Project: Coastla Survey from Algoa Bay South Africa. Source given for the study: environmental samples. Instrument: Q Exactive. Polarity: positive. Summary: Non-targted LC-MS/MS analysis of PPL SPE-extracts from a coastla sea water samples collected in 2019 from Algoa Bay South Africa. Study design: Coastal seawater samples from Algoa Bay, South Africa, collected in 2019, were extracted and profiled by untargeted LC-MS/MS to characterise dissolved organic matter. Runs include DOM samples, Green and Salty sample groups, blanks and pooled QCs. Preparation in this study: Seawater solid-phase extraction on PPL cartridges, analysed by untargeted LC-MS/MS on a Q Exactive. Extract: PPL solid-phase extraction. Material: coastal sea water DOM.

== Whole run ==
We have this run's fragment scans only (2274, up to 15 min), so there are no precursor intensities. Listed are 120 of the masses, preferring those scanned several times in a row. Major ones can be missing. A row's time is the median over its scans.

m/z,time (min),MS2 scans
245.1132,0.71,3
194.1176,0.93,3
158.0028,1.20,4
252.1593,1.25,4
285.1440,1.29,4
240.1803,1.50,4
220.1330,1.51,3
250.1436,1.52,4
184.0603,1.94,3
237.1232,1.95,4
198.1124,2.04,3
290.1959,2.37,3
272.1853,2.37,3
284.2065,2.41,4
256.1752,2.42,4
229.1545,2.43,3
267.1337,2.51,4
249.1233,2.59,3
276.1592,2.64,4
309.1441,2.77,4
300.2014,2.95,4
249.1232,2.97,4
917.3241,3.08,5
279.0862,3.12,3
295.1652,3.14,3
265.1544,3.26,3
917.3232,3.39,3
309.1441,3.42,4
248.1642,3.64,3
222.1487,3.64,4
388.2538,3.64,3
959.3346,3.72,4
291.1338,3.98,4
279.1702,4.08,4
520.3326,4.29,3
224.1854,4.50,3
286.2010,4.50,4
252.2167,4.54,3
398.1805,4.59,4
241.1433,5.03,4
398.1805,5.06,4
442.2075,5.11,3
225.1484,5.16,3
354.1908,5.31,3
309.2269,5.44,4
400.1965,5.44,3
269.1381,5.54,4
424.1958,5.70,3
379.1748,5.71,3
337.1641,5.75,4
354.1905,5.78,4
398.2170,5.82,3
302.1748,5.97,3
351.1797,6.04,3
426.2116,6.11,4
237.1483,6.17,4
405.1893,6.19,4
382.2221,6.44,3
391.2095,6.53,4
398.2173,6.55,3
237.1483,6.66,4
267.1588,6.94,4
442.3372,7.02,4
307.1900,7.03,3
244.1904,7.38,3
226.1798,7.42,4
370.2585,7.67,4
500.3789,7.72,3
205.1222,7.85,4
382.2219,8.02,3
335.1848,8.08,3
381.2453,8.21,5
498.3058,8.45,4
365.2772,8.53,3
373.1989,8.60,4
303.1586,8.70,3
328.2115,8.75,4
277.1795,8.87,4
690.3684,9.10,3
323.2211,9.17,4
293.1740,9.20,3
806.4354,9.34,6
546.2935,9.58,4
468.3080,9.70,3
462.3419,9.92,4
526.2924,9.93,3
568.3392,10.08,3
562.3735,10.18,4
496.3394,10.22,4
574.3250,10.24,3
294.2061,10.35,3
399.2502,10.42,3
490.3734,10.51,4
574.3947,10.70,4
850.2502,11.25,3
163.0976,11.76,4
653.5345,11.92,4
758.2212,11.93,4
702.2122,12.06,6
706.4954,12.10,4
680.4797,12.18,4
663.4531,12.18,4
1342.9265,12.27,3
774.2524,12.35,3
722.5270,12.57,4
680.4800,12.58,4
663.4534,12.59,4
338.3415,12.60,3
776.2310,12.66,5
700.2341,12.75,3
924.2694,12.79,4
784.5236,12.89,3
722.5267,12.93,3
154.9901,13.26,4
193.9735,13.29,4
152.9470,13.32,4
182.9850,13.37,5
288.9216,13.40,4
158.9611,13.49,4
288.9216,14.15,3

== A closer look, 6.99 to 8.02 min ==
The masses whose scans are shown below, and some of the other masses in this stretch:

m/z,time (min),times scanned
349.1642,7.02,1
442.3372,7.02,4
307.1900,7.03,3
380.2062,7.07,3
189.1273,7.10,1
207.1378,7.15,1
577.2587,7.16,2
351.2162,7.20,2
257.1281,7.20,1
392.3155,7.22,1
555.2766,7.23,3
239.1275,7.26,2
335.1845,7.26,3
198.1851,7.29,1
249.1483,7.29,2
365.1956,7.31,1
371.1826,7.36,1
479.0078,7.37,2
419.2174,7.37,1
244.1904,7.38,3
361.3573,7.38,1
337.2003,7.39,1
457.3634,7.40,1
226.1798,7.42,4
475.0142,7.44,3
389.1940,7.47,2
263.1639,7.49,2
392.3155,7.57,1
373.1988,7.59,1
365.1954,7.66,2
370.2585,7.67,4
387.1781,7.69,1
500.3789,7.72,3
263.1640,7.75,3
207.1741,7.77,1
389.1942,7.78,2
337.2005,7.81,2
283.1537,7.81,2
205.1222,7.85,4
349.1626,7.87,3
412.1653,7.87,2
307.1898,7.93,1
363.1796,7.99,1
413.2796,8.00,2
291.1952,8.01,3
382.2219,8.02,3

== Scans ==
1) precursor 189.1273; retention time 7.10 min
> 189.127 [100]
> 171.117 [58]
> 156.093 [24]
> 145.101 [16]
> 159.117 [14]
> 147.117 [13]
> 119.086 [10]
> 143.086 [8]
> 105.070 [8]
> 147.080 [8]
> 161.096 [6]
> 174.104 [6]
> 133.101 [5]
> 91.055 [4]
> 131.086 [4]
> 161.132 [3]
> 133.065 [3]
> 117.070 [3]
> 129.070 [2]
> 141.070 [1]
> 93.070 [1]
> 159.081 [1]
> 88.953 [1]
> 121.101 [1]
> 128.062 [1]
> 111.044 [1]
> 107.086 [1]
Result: The ion is C13H17O+.
Fragment ions:
  91.055: C7H7+ (loss of C6H10O)
  105.070: C8H9+ (loss of C5H8O)
  117.070: C9H9+ (loss of C4H8O)
  119.086: C9H11+ (loss of C4H6O)
  131.086: C10H11+ (loss of C3H6O)
  133.065: C9H9O+ (loss of C4H8)
  143.086: C11H11+ (loss of C2H6O)
  145.101: C11H13+ (loss of C2H4O)
  147.080: C10H11O+ (loss of C3H6)
  147.117: C11H15+ (loss of C2H2O)
  156.093: C12H12+•
  159.117: C12H15+ (loss of CH2O)
  161.096: C11H13O+ (loss of C2H4)
  161.132: C12H17+ (loss of CO)
  171.117: C13H15+ (loss of H2O)
  189.127: precursor

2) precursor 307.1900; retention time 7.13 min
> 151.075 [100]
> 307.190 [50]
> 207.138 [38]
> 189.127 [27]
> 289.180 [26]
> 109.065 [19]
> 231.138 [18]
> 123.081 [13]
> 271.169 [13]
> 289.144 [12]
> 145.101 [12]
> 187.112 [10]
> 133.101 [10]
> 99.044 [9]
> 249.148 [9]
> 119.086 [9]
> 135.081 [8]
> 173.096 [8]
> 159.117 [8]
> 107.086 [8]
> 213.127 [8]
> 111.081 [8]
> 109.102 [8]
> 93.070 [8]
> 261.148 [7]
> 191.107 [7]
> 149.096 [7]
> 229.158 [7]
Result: The ion is C18H27O4+.
Fragment ions:
  93.070: C7H9+
  99.044: C5H7O2+
  107.086: C8H11+
  109.065: C7H9O+ (loss of C11H18O3)
  109.102: C8H13+ (loss of C10H14O4)
  111.081: C7H11O+ (loss of C11H16O3)
  119.086: C9H11+ (loss of C9H16O4)
  123.081: C8H11O+ (loss of C10H16O3)
  135.081: C9H11O+ (loss of C9H16O3)
  145.101: C11H13+ (loss of C7H14O4)
  149.096: C10H13O+ (loss of C8H14O3)
  151.075: C9H11O2+ (loss of C9H16O2)
  159.117: C12H15+ (loss of C6H12O4)
  173.096: C12H13O+ (loss of C6H14O3)
  187.112: C13H15O+ (loss of C5H12O3)
  189.127: C13H17O+ (loss of C5H10O3)
  191.107: C12H15O2+ (loss of C6H12O2)
  207.138: C13H19O2+ (loss of C5H8O2)
  213.127: C15H17O+
  231.138: C15H19O2+ (loss of C3H8O2)
  249.148: C15H21O3+ (loss of C3H6O)
  261.148: C16H21O3+ (loss of C2H6O)
  271.169: C18H23O2+ (loss of 2 H2O)
  289.180: C18H25O3+ (loss of H2O)
  307.190: precursor

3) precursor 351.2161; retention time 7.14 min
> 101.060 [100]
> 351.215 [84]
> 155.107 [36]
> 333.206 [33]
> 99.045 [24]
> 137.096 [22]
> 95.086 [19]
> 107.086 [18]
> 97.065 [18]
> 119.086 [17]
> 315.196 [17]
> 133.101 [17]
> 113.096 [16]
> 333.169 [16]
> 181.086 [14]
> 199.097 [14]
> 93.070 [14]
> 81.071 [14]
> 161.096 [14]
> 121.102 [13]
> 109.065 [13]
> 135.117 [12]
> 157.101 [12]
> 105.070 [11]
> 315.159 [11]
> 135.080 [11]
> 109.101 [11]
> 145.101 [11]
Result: The ion is C20H31O5+.
Fragment ions:
  81.071: C6H9+
  93.070: C7H9+
  95.086: C7H11+
  97.065: C6H9O+
  99.045: C5H7O2+
  101.060: C5H9O2+
  105.070: C8H9+
  107.086: C8H11+
  109.065: C7H9O+
  109.101: C8H13+
  113.096: C7H13O+
  119.086: C9H11+
  121.102: C9H13+
  135.080: C9H11O+
  135.117: C10H15+
  137.096: C9H13O+
  145.101: C11H13+
  155.107: C9H15O2+ (loss of C11H16O3)
  157.101: C12H13+ (loss of C8H18O5)
  161.096: C11H13O+ (loss of C9H18O4)
  181.086: C10H13O3+ (loss of C10H18O2)
  199.097: C10H15O4+ (loss of C10H16O)
  315.196: C20H27O3+ (loss of 2 H2O)
  333.206: C20H29O4+ (loss of H2O)
  351.215: precursor

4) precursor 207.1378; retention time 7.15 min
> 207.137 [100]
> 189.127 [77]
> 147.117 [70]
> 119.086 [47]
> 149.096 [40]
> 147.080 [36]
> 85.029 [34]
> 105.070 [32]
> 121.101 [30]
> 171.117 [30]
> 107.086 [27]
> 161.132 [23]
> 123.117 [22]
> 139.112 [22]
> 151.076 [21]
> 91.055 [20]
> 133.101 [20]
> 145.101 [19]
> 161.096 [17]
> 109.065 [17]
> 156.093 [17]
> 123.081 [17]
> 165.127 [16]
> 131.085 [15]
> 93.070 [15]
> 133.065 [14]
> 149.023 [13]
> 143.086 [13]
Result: The ion is C13H19O2+.
Fragment ions:
  85.029: C4H5O2+ (loss of C9H14)
  91.055: C7H7+ (loss of C6H12O2)
  93.070: C7H9+ (loss of C6H10O2)
  105.070: C8H9+ (loss of C5H10O2)
  107.086: C8H11+ (loss of C5H8O2)
  109.065: C7H9O+ (loss of C6H10O)
  119.086: C9H11+ (loss of C4H8O2)
  121.101: C9H13+ (loss of C4H6O2)
  123.081: C8H11O+ (loss of C5H8O)
  123.117: C9H15+ (loss of C4H4O2)
  131.085: C10H11+ (loss of C3H8O2)
  133.065: C9H9O+ (loss of C4H10O)
  139.112: C9H15O+ (loss of C4H4O)
  143.086: C11H11+
  145.101: C11H13+ (loss of C2H6O2)
  147.080: C10H11O+ (loss of C3H8O)
  147.117: C11H15+ (loss of C2H4O2)
  149.096: C10H13O+ (loss of C3H6O)
  151.076: C9H11O2+ (loss of C4H8)
  156.093: C12H12+•
  161.096: C11H13O+ (loss of C2H6O)
  161.132: C12H17+ (loss of CH2O2)
  165.127: C11H17O+ (loss of C2H2O)
  171.117: C13H15+ (loss of 2 H2O)
  189.127: C13H17O+ (loss of H2O)
  207.137: precursor

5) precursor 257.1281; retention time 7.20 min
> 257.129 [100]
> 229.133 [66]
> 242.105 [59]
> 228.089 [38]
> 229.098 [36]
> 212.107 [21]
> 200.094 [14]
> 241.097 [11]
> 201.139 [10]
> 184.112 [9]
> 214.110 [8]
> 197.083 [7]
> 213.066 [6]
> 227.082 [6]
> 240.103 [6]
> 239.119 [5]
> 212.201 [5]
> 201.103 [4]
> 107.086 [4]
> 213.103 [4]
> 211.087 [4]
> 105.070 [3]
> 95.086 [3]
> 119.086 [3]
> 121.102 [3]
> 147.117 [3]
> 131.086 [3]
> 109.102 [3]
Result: The ion is C15H17N2O2+.
Fragment ions:
  95.086: C7H11+ (loss of C8H6N2O2)
  105.070: C8H9+ (loss of C7H8N2O2)
  107.086: C8H11+ (loss of C7H6N2O2)
  109.102: C8H13+ (loss of C7H4N2O2)
  119.086: C9H11+ (loss of C6H6N2O2)
  121.102: C9H13+ (loss of C6H4N2O2)
  131.086: C10H11+ (loss of C5H6N2O2)
  147.117: C11H15+ (loss of C4H2N2O2)
  184.112: C13H14N+ (loss of C2H3NO2)
  201.103: C12H13N2O+ (loss of C3H4O)
  201.139: C13H17N2+ (loss of C2O2)
  211.087: C13H11N2O+ (loss of C2H6O)
  212.107: C14H14NO+ (loss of CH3NO)
  213.066: C12H9N2O2+ (loss of C3H8)
  213.103: C13H13N2O+ (loss of C2H4O)
  214.110: C13H14N2O+•
  227.082: C13H11N2O2+ (loss of C2H6)
  229.098: C13H13N2O2+ (loss of C2H4)
  229.133: C14H17N2O+ (loss of CO)
  239.119: C15H15N2O+ (loss of H2O)
  240.103: C15H14NO2+ (loss of NH3)
  241.097: C14H13N2O2+ (loss of CH4)
  242.105: C14H14N2O2+•
  257.129: precursor

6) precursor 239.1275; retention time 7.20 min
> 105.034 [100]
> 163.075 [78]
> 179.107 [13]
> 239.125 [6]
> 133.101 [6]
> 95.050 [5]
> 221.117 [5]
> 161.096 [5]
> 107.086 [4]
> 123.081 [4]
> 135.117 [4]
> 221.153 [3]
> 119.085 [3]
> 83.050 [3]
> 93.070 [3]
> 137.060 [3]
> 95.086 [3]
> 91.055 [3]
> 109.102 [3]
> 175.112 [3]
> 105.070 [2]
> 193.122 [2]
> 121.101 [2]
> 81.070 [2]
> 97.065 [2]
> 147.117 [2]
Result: Ion C13H19O4+, likely [M+H]+ of C13H18O4; structure open. Class: Benzene and substituted derivatives.
Fragment ions:
  95.050: C6H7O+ (loss of C7H12O3)
  105.034: C7H5O+ (loss of C6H14O3)
  107.086: C8H11+ (loss of C5H8O4)
  161.096: C11H13O+ (loss of C2H6O3)
  163.075: C10H11O2+ (loss of C3H8O2)
  179.107: C11H15O2+ (loss of C2H4O2)
  221.117: C13H17O3+ (loss of H2O)

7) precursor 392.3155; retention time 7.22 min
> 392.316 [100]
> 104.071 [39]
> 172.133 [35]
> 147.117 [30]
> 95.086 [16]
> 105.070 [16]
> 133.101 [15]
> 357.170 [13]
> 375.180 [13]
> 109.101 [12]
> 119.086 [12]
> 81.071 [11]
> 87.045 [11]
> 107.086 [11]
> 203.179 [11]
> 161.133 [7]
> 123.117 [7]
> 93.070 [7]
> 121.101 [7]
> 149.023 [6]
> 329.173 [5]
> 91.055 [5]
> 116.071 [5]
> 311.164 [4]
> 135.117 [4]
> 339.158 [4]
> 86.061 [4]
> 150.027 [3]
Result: The ion is C24H42NO3+.
Fragment ions:
  81.071: C6H9+
  86.061: C4H8NO+
  87.045: C4H7O2+
  91.055: C7H7+
  93.070: C7H9+
  95.086: C7H11+
  104.071: C4H10NO2+
  105.070: C8H9+
  107.086: C8H11+
  109.101: C8H13+
  116.071: C5H10NO2+
  119.086: C9H11+
  121.101: C9H13+
  123.117: C9H15+
  135.117: C10H15+
  147.117: C11H15+
  149.023: C8H5O3+
  161.133: C12H17+
  172.133: C9H18NO2+
  203.179: C15H23+ (loss of C9H19NO3)
  392.316: precursor

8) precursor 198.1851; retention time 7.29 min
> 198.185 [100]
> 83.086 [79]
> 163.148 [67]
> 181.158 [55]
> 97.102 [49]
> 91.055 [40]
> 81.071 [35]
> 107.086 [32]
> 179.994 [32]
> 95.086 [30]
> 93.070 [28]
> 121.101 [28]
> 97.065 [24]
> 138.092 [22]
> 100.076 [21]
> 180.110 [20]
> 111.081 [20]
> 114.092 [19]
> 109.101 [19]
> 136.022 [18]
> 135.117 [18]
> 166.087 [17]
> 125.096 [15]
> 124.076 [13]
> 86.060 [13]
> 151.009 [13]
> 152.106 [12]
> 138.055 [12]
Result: The ion is C12H24NO+.
Fragment ions:
  81.071: C6H9+ (loss of C6H15NO)
  83.086: C6H11+ (loss of C6H13NO)
  86.060: C4H8NO+ (loss of C8H16)
  91.055: C7H7+
  93.070: C7H9+
  95.086: C7H11+ (loss of C5H13NO)
  97.065: C6H9O+ (loss of C6H15N)
  97.102: C7H13+ (loss of C5H11NO)
  100.076: C5H10NO+ (loss of C7H14)
  107.086: C8H11+
  109.101: C8H13+ (loss of C4H11NO)
  111.081: C7H11O+ (loss of C5H13N)
  114.092: C6H12NO+ (loss of C6H12)
  121.101: C9H13+
  125.096: C8H13O+ (loss of C4H11N)
  135.117: C10H15+
  163.148: C12H19+ (loss of H2O + NH3)
  181.158: C12H21O+ (loss of NH3)
  198.185: precursor

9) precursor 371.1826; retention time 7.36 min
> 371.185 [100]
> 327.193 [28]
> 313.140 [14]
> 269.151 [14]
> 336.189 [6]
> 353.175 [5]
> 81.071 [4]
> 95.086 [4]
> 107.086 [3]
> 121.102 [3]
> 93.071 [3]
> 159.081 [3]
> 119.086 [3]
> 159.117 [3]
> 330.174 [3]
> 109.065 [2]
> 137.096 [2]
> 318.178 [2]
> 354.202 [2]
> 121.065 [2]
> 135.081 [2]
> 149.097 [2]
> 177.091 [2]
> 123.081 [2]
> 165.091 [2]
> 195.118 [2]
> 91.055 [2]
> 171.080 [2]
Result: Ion C20H28NaO5+, likely [M+Na]+ of C20H28O5; structure open.
Fragment ions:
  81.071: C6H9+
  91.055: C7H7+
  93.071: C7H9+
  95.086: C7H11+
  107.086: C8H11+
  109.065: C7H9O+
  119.086: C9H11+
  121.065: C8H9O+
  121.102: C9H13+
  123.081: C8H11O+
  135.081: C9H11O+
  137.096: C9H13O+
  149.097: C10H13O+
  159.081: C11H11O+
  159.117: C12H15+
  165.091: C10H13O2+
  171.080: C12H11O+
  177.091: C11H13O2+ (loss of C9H15NaO3)
  195.118: C15H15+
  269.151: C16H22NaO2+ (loss of C4H6O3)
  327.193: C19H28NaO3+ (loss of CO2)
  371.185: precursor

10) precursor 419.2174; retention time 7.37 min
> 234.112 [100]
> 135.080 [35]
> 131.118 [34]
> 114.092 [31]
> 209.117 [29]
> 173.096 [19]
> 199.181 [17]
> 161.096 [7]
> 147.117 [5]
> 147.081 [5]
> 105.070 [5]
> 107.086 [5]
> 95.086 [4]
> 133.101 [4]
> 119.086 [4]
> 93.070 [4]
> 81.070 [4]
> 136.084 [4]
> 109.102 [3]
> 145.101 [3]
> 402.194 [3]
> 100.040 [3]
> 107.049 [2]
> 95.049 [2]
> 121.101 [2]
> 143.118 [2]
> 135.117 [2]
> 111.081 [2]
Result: Ion C22H31N2O6+, likely [M+NH4]+ of C22H27NO6; structure open.
Fragment ions:
  95.086: C7H11+
  105.070: C8H9+
  107.086: C8H11+
  114.092: C6H12NO+
  119.086: C9H11+
  131.118: C6H15N2O+
  135.080: C9H11O+
  147.081: C10H11O+
  147.117: C11H15+
  161.096: C11H13O+
  173.096: C12H13O+
  199.181: C11H23N2O+
  209.117: C12H17O3+
  234.112: C13H16NO3+ (loss of C9H15NO3)
Structure candidates for C22H27NO6 [M+NH4]+, most likely first:
  CC(C)(c1ccc(OCC(O)CO)cc1)c1ccc(OCC2CNC(=O)O2)cc1 (in silico) 19%
  not listed 81%

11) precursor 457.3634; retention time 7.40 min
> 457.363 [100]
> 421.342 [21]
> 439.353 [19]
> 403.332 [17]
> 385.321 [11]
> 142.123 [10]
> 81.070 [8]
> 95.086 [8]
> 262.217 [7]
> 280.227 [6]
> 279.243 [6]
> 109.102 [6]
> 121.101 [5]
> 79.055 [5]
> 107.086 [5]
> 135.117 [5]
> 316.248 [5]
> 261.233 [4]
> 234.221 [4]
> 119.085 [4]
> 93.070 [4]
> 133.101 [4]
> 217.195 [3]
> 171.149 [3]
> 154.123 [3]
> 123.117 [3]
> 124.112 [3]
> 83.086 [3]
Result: Ion C25H49N2O5+, likely [M+H]+ of C25H48N2O5; structure open.
Fragment ions:
  79.055: C6H7+
  81.070: C6H9+
  83.086: C6H11+
  93.070: C7H9+
  95.086: C7H11+
  107.086: C8H11+
  109.102: C8H13+
  119.085: C9H11+
  121.101: C9H13+
  123.117: C9H15+
  124.112: C8H14N+
  135.117: C10H15+
  142.123: C8H16NO+
  154.123: C9H16NO+
  171.149: C9H19N2O+
  234.221: C16H28N+
  279.243: C17H31N2O+ (loss of C8H18O4)
  280.227: C17H30NO2+ (loss of C8H19NO3)
  403.332: C25H43N2O2+ (loss of 3 H2O)
  421.342: C25H45N2O3+ (loss of 2 H2O)
  439.353: C25H47N2O4+ (loss of H2O)
  457.363: precursor

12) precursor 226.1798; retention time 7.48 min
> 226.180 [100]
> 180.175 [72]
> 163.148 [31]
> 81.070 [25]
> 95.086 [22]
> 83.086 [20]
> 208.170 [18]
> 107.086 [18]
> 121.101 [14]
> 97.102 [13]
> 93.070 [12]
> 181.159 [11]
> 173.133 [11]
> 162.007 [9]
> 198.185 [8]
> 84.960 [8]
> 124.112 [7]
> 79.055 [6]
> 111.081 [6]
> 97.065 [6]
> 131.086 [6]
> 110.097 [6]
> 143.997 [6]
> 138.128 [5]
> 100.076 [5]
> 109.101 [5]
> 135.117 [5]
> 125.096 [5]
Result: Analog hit: Brassylic acid | O=C(O)CCCCCCCCCCCC(=O)O | [M+H-H2O]+ | delta -0.9840 | +HN -O. (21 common, 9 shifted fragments) That gives C13H24NO2+. The link is tentative.
Fragment ions:
  79.055: C6H7+ (loss of C7H17NO2)
  81.070: C6H9+ (loss of C7H15NO2)
  83.086: C6H11+ (loss of C7H13NO2)
  93.070: C7H9+ (loss of C6H15NO2)
  95.086: C7H11+ (loss of C6H13NO2)
  97.065: C6H9O+ (loss of C7H15NO)
  97.102: C7H13+ (loss of C6H11NO2)
  100.076: C5H10NO+ (loss of C8H14O)
  107.086: C8H11+ (loss of C5H13NO2)
  109.101: C8H13+ (loss of C5H11NO2)
  110.097: C7H12N+ (loss of C6H12O2)
  111.081: C7H11O+ (loss of C6H13NO)
  121.101: C9H13+ (loss of C4H11NO2)
  124.112: C8H14N+ (loss of C5H10O2)
  125.096: C8H13O+ (loss of C5H11NO)
  131.086: C10H11+
  135.117: C10H15+ (loss of C3H9NO2)
  138.128: C9H16N+ (loss of C4H8O2)
  163.148: C12H19+ (loss of CH5NO2)
  173.133: C13H17+ (loss of 2 H2O + NH3)
  180.175: C12H22N+ (loss of CH2O2)
  181.159: C12H21O+ (loss of CH3NO)
  208.170: C13H22NO+ (loss of H2O)
  226.180: precursor

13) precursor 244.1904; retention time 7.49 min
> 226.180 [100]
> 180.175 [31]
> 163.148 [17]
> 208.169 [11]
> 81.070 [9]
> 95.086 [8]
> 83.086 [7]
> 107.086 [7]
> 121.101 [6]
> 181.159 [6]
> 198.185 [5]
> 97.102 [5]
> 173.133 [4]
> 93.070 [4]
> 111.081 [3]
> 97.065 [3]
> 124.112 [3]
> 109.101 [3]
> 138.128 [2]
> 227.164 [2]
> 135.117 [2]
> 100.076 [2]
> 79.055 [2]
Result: Ion C13H26NO3+, likely [M+H]+ of C13H25NO3; structure open.
Fragment ions:
  81.070: C6H9+ (loss of C7H17NO3)
  83.086: C6H11+ (loss of C7H15NO3)
  95.086: C7H11+ (loss of C6H15NO3)
  97.102: C7H13+ (loss of C6H13NO3)
  107.086: C8H11+
  121.101: C9H13+
  163.148: C12H19+
  173.133: C13H17+
  180.175: C12H22N+ (loss of CH2O2 + H2O)
  181.159: C12H21O+ (loss of CH5NO2)
  198.185: C12H24NO+ (loss of CH2O2)
  208.169: C13H22NO+ (loss of 2 H2O)
  226.180: C13H24NO2+ (loss of H2O)
Structure candidates for C13H25NO3 [M+H]+, most likely first:
  13-amino-13-oxotridecanoic acid, NC(=O)CCCCCCCCCCCC(=O)O (in silico) 21%
  not listed 79%

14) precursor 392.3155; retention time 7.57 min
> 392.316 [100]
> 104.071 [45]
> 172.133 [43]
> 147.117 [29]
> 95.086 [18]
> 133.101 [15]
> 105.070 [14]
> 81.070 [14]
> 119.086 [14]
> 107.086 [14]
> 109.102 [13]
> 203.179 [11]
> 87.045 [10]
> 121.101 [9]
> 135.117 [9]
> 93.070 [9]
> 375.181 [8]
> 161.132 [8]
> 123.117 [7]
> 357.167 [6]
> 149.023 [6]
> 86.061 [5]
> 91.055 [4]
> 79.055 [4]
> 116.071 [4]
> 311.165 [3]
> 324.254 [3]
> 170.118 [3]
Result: The ion is C24H42NO3+.
Fragment ions:
  79.055: C6H7+
  81.070: C6H9+
  86.061: C4H8NO+
  87.045: C4H7O2+
  91.055: C7H7+
  93.070: C7H9+
  95.086: C7H11+
  104.071: C4H10NO2+
  105.070: C8H9+
  107.086: C8H11+
  109.102: C8H13+
  116.071: C5H10NO2+
  119.086: C9H11+
  121.101: C9H13+
  123.117: C9H15+
  135.117: C10H15+
  147.117: C11H15+
  149.023: C8H5O3+
  161.132: C12H17+
  170.118: C9H16NO2+
  172.133: C9H18NO2+
  203.179: C15H23+ (loss of C9H19NO3)
  324.254: C19H34NO3+ (loss of C5H8)
  392.316: precursor

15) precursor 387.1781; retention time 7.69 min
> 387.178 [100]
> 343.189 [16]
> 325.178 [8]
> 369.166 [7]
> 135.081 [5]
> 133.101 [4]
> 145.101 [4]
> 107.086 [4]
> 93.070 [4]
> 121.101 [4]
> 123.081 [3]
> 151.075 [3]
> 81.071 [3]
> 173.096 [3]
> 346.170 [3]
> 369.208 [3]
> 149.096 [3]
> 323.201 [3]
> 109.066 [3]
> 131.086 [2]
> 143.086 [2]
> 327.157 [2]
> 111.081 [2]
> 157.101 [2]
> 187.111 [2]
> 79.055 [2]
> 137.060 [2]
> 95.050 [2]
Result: Ion C20H28NaO6+, likely [M+Na]+ of C20H28O6; structure open.
Fragment ions:
  79.055: C6H7+
  81.071: C6H9+
  93.070: C7H9+
  95.050: C6H7O+
  107.086: C8H11+
  109.066: C7H9O+
  111.081: C7H11O+
  121.101: C9H13+
  123.081: C8H11O+
  131.086: C10H11+
  135.081: C9H11O+
  137.060: C8H9O2+
  143.086: C11H11+
  145.101: C11H13+
  149.096: C10H13O+
  151.075: C9H11O2+
  157.101: C12H13+
  173.096: C12H13O+
  325.178: C19H26NaO3+ (loss of CH2O3)
  327.157: C18H24NaO4+ (loss of C2H4O2)
  343.189: C19H28NaO4+ (loss of CO2)
  387.178: precursor

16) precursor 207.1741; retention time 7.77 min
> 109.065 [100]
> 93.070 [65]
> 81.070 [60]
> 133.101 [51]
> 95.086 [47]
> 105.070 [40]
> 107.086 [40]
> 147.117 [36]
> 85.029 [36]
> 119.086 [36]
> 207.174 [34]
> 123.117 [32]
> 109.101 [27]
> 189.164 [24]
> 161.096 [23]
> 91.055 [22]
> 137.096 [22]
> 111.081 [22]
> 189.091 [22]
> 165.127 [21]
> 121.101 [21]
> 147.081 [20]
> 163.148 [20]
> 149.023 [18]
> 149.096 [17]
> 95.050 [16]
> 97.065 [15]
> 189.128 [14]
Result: The ion is C14H23O+.
Fragment ions:
  81.070: C6H9+ (loss of C8H14O)
  91.055: C7H7+ (loss of C7H16O)
  93.070: C7H9+ (loss of C7H14O)
  95.050: C6H7O+ (loss of C8H16)
  95.086: C7H11+ (loss of C7H12O)
  97.065: C6H9O+ (loss of C8H14)
  105.070: C8H9+ (loss of C6H14O)
  107.086: C8H11+ (loss of C6H12O)
  109.065: C7H9O+ (loss of C7H14)
  109.101: C8H13+ (loss of C6H10O)
  111.081: C7H11O+ (loss of C7H12)
  119.086: C9H11+ (loss of C5H12O)
  121.101: C9H13+ (loss of C5H10O)
  123.117: C9H15+ (loss of C5H8O)
  137.096: C9H13O+ (loss of C5H10)
  147.117: C11H15+ (loss of C3H8O)
  149.096: C10H13O+ (loss of C4H10)
  163.148: C12H19+ (loss of C2H4O)
  165.127: C11H17O+ (loss of C3H6)
  189.164: C14H21+ (loss of H2O)
  207.174: precursor

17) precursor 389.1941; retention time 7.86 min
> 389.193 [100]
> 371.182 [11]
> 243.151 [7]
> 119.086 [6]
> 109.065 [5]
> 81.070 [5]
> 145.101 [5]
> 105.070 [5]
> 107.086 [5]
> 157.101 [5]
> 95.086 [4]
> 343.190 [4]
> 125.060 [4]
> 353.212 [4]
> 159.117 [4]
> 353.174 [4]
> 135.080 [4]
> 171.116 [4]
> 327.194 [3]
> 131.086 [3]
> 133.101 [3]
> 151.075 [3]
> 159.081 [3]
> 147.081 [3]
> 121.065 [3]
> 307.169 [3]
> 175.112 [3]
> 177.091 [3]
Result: Ion formula probably C20H30NaO6+. A better scan would help confirm this.
Fragment ions:
  81.070: C6H9+
  95.086: C7H11+
  105.070: C8H9+
  107.086: C8H11+
  109.065: C7H9O+
  119.086: C9H11+
  121.065: C8H9O+
  125.060: C7H9O2+
  131.086: C10H11+
  135.080: C9H11O+
  145.101: C11H13+
  147.081: C10H11O+
  151.075: C9H11O2+
  157.101: C12H13+
  159.081: C11H11O+
  159.117: C12H15+
  171.116: C13H15+
  175.112: C12H15O+
  177.091: C11H13O2+
  327.194: C19H28NaO3+ (loss of CH2O3)
  343.190: C19H28NaO4+ (loss of CH2O2)
  389.193: precursor

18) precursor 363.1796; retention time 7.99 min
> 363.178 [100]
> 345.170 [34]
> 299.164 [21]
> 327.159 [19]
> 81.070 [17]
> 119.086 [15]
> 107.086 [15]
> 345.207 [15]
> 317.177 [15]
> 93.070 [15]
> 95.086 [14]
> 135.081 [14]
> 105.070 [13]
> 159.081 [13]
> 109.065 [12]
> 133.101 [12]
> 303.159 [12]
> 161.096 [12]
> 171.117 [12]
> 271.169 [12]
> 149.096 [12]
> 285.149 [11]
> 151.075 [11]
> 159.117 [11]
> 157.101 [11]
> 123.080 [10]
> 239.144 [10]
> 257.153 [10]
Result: Mass differences fit H2O to 345.170, 2 H2O to 327.159, C2H4O2 to 303.159, CH2O2 + H2O to 299.164. Low-mass fragments fit 171.117 C13H15+, 159.117 C12H15+, 157.101 C12H13+, 149.096 C10H13O+, 135.081 C9H11O+, 123.080 C8H11O+, 119.086 C9H11+, 109.065 C7H9O+, 107.086 C8H11+, 105.070 C8H9+, 95.086 C7H11+, 93.070 C7H9+, 81.070 C6H9+. No formula scored well. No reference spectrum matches.

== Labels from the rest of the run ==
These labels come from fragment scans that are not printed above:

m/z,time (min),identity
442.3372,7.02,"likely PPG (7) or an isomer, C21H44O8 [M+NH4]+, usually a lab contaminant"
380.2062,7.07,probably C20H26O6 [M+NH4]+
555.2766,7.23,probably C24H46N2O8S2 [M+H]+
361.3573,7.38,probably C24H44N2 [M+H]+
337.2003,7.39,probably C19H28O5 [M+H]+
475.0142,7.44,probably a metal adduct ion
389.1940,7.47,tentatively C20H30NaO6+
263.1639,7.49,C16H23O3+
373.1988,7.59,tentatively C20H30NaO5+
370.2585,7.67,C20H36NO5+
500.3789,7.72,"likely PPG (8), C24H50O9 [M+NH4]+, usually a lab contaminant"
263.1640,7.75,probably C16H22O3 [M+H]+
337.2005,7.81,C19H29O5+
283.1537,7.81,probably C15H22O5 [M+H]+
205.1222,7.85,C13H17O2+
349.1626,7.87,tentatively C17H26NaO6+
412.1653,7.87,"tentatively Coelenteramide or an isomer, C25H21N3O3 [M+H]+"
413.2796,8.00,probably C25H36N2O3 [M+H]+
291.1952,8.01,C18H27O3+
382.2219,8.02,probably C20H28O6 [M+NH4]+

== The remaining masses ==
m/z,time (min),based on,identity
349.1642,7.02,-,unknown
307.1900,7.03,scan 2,C18H27O4+
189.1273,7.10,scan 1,C13H17O+
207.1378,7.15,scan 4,C13H19O2+
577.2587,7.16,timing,probably [M+Na]+ of the molecule that gives 555.2766 (C24H46N2O8S2)
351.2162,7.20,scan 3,C20H31O5+
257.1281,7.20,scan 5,C15H17N2O2+
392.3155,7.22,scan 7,C24H42NO3+
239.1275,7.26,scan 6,probably C13H18O4 [M+H]+
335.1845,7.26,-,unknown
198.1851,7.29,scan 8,C12H24NO+
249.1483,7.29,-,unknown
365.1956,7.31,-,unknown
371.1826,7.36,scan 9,probably C20H28O5 [M+Na]+
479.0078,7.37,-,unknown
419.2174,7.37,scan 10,probably C22H27NO6 [M+NH4]+
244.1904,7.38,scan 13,probably C13H25NO3 [M+H]+
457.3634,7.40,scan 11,probably C25H48N2O5 [M+H]+
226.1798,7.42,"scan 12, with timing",probably [M+H-H2O]+ of the molecule that gives 244.1904 (C13H25NO3)
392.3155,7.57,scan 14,C24H42NO3+
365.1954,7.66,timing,probably [M+H]+ of the molecule that gives 387.1781 (C20H28O6)
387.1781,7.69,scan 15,probably C20H28O6 [M+Na]+
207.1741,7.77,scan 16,C14H23O+
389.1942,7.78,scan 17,tentatively C20H30NaO6+
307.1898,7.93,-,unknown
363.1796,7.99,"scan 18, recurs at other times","unknown (perhaps background, or a peak's tail)"

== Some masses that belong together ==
- At 7.23 min, 2 masses probably come from one molecule, C24H46N2O8S2: 555.2766 [M+H]+ and 577.2587 [M+Na]+.
- At 7.38 min, 2 masses probably come from one molecule, C13H25NO3: 244.1904 [M+H]+ and 226.1798 [M+H-H2O]+.
- At 7.69 min, 2 masses probably come from one molecule, C20H28O6: 387.1781 [M+Na]+ and 365.1954 [M+H]+.